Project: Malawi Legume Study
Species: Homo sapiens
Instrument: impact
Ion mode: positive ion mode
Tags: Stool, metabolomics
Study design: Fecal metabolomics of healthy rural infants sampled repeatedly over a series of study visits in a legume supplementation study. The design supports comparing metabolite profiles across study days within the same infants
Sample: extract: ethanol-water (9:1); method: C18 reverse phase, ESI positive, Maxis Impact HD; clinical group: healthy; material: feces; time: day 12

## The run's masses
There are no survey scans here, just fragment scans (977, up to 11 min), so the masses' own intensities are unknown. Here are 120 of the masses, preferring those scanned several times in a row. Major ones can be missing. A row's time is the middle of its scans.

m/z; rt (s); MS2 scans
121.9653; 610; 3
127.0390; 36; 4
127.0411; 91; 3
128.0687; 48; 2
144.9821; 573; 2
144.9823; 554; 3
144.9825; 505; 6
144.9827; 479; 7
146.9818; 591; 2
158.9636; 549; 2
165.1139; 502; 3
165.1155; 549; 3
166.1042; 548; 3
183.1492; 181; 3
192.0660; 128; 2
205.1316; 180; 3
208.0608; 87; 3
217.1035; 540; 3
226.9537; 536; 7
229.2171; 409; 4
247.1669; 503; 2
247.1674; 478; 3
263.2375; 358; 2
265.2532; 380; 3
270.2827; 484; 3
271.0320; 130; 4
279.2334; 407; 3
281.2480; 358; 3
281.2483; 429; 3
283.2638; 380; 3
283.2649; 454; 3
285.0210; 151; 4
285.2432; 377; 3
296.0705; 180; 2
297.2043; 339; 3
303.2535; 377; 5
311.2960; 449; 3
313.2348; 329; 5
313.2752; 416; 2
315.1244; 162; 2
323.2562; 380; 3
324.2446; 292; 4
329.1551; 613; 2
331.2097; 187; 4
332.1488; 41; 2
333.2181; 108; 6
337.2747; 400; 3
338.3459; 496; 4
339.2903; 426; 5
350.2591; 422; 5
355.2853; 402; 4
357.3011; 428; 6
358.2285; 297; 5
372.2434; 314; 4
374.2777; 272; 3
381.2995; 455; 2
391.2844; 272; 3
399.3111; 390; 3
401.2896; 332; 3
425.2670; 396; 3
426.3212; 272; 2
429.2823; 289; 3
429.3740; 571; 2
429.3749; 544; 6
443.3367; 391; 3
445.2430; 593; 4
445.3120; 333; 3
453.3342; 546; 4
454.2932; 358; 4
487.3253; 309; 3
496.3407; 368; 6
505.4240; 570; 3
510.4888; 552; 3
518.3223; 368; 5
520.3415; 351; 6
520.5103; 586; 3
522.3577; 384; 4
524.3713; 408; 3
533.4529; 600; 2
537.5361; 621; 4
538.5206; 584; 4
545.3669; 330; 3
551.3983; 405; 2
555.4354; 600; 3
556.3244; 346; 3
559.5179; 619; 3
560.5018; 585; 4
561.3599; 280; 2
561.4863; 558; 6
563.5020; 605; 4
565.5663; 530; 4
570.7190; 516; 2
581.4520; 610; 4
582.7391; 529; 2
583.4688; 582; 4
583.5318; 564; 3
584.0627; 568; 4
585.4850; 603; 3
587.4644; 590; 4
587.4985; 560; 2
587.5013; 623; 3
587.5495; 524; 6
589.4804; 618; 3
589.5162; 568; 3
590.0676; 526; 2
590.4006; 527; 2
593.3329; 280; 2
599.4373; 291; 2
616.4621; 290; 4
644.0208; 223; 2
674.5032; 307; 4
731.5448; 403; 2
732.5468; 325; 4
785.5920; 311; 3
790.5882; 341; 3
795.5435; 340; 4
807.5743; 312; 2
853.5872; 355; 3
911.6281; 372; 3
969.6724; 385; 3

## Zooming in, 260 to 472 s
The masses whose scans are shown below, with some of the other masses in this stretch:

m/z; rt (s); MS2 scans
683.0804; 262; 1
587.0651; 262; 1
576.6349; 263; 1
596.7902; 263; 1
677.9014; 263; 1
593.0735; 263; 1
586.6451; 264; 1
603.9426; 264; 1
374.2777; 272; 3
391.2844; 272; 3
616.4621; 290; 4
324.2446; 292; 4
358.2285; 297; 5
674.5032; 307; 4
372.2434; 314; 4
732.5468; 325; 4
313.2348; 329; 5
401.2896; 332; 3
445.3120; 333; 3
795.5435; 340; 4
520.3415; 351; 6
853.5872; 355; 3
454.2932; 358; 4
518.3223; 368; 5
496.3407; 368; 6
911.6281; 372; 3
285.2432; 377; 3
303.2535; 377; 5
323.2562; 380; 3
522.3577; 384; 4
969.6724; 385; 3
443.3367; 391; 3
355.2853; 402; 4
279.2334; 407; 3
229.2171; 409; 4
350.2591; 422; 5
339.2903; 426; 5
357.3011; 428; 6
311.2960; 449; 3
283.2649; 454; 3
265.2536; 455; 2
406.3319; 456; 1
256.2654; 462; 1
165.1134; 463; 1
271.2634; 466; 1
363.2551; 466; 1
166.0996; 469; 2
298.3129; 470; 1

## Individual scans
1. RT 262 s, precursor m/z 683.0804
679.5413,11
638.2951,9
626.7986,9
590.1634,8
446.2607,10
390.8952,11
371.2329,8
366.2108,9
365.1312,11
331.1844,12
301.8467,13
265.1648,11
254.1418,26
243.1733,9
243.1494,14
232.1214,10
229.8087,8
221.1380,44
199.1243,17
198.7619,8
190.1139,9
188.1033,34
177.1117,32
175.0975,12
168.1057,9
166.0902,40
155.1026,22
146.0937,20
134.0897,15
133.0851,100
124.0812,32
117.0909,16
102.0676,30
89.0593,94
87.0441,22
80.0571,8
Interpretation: By mass alone: 89.0593 C4H9O2+, 87.0441 C4H7O2+.

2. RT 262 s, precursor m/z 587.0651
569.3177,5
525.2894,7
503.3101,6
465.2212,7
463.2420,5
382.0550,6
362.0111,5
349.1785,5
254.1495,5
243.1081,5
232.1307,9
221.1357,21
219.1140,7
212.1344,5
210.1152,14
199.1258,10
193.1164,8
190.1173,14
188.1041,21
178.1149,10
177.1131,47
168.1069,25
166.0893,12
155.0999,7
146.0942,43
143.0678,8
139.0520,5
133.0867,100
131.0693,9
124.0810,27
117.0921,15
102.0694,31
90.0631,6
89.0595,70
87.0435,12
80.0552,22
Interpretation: By mass alone: 117.0921 C6H13O2+, 89.0595 C4H9O2+, 87.0435 C4H7O2+.

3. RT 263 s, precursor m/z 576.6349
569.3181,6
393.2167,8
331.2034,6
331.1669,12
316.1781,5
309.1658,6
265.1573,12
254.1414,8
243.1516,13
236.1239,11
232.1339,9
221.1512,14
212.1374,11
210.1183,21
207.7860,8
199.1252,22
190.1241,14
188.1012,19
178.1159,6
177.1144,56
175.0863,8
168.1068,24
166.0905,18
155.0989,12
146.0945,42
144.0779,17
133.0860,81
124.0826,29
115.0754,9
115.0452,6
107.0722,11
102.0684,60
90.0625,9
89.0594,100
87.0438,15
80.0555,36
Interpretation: By mass alone: 89.0594 C4H9O2+, 87.0438 C4H7O2+.

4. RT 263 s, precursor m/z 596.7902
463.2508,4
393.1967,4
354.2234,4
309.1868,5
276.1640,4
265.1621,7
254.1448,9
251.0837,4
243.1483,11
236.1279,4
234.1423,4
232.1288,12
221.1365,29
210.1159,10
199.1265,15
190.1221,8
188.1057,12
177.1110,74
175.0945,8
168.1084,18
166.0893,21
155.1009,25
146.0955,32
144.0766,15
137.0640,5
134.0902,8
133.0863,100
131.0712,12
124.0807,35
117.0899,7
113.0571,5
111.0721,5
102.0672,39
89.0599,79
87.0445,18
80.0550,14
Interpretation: By mass alone: 131.0712 C6H11O3+, 89.0599 C4H9O2+, 87.0445 C4H7O2+.

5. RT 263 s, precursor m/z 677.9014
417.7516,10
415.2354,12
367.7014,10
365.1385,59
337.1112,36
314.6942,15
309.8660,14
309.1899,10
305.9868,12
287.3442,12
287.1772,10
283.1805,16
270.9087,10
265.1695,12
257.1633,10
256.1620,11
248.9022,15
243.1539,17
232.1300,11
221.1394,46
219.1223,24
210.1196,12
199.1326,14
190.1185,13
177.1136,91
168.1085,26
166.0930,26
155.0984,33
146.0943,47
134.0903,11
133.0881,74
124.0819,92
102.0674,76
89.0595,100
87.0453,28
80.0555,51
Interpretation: By mass alone: 89.0595 C4H9O2+, 87.0453 C4H7O2+.

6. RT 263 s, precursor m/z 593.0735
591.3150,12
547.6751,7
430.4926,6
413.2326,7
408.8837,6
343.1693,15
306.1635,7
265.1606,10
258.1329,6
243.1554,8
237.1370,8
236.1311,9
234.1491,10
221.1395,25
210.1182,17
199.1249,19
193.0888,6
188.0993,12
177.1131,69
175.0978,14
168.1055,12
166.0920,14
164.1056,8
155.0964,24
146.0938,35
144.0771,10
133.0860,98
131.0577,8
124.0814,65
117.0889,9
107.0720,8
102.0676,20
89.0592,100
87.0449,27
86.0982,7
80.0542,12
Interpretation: By mass alone: 89.0592 C4H9O2+, 87.0449 C4H7O2+.

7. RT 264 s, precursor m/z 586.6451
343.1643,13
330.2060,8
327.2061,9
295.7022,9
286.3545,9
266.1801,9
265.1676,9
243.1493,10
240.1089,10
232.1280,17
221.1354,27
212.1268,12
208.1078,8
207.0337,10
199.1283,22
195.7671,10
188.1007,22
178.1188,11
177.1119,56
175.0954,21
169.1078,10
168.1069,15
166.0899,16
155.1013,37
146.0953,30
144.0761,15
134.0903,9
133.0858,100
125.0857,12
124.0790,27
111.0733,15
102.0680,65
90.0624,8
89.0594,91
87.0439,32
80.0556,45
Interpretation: By mass alone: 144.0761 C5H10N3O2+, 89.0594 C4H9O2+, 87.0439 C4H7O2+.

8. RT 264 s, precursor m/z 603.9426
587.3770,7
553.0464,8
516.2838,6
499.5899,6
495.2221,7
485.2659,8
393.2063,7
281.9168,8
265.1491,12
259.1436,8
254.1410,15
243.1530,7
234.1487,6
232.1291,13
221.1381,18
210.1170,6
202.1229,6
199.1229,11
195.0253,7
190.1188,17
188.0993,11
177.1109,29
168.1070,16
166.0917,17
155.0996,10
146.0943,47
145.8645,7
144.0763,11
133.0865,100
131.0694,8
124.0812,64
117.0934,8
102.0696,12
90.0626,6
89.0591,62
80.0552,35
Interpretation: By mass alone: 144.0763 C5H10N3O2+, 89.0591 C4H9O2+.

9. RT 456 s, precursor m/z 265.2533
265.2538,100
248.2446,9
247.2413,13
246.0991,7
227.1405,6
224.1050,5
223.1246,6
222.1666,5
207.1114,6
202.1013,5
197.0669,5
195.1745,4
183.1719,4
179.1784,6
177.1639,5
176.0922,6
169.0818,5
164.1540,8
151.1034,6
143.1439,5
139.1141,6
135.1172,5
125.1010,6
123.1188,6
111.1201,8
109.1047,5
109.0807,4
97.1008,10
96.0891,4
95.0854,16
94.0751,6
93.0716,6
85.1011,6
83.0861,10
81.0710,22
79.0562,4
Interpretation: Fragment formulas: 247.2413 C18H31+, 95.0854 C7H11+, 81.0710 C6H9+. Composition C18H33O+; not identified further.

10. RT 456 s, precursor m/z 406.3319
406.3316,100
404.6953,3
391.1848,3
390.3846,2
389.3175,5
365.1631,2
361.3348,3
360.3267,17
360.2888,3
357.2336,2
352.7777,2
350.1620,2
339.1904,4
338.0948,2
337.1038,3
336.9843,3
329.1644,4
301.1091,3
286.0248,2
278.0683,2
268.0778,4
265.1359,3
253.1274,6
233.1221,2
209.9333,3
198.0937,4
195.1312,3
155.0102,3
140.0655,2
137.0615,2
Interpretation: Mass differences fit CH2O2 to 360.3267, C2H6O to 360.2888. Composition C25H44NO3+; not identified further.

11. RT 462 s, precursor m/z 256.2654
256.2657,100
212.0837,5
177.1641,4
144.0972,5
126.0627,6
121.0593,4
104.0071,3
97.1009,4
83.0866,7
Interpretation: Best ion formula, uncertain: C16H34NO+. This scan alone may not settle the call.

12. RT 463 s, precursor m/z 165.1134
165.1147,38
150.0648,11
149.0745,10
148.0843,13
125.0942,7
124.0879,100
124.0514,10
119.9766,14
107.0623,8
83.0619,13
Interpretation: Candidate ion formulas, none certain: C8H13N4+ 0.62.

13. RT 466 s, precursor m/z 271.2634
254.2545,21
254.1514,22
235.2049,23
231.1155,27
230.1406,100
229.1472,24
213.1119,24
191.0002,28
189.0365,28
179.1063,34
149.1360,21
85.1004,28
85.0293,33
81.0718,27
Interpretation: Composition C17H35O2+; not identified further. This scan alone may not settle the call.

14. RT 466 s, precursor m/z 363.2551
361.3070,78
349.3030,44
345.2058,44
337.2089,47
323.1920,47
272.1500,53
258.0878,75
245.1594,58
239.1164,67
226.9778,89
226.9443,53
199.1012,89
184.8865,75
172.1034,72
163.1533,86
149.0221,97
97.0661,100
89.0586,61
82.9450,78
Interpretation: Best ion formula, uncertain: C22H35O4+. This scan alone may not settle the call. Much of the strong signal is not assigned to this ion.

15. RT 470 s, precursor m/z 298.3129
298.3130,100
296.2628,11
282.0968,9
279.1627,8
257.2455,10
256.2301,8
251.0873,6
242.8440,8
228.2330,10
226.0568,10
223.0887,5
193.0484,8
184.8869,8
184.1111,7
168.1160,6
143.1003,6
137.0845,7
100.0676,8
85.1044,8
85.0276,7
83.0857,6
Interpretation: Best ion formula, uncertain: C19H40NO+. This scan alone may not settle the call.

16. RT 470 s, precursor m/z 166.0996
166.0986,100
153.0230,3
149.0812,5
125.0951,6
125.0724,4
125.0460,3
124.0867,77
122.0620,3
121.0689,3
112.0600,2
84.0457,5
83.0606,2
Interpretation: By mass alone: 125.0724 C6H9N2O+, 84.0457 C4H6NO+.

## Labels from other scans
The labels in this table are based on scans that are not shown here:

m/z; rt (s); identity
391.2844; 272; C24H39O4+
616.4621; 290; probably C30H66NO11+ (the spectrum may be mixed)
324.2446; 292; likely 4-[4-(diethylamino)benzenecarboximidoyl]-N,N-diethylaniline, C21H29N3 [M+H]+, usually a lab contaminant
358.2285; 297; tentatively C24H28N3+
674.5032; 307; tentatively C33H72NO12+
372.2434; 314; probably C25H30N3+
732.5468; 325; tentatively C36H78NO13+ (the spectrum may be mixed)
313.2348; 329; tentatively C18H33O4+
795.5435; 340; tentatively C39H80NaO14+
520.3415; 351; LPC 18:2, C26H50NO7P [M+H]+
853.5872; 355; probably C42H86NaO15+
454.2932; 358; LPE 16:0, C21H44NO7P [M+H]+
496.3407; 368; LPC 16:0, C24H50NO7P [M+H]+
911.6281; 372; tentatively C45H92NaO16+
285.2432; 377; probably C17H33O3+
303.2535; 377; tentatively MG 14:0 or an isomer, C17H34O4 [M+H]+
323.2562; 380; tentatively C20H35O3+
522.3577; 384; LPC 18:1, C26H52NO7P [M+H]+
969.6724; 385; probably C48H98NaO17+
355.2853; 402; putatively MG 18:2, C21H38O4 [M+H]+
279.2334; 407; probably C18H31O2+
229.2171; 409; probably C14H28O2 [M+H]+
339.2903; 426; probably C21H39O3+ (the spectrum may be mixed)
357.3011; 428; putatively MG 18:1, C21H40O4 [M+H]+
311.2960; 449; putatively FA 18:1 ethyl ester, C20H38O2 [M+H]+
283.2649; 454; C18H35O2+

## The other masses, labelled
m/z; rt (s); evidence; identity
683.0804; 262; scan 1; unknown
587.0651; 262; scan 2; unknown
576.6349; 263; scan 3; unknown
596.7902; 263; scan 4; unknown
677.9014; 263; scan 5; unknown
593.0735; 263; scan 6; unknown
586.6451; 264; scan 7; unknown
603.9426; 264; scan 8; unknown
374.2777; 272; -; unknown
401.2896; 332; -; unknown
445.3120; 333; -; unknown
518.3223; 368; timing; probably [M+Na]+ of the molecule that gives 496.3407 (LPC 16:0)
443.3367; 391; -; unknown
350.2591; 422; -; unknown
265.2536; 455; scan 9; probably C18H33O+
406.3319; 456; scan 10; probably C25H44NO3+
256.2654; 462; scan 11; tentatively C16H34NO+
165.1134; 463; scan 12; unknown
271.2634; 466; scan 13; probably C17H35O2+
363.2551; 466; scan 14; tentatively C22H35O4+ (the spectrum may be mixed)
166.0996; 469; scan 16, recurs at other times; unknown (perhaps background, or a peak's tail)
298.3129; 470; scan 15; tentatively C19H40NO+

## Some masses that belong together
- At 368 s, 2 masses probably come from one molecule, LPC 16:0 (C24H50NO7P): 496.3407 [M+H]+ and 518.3223 [M+Na]+.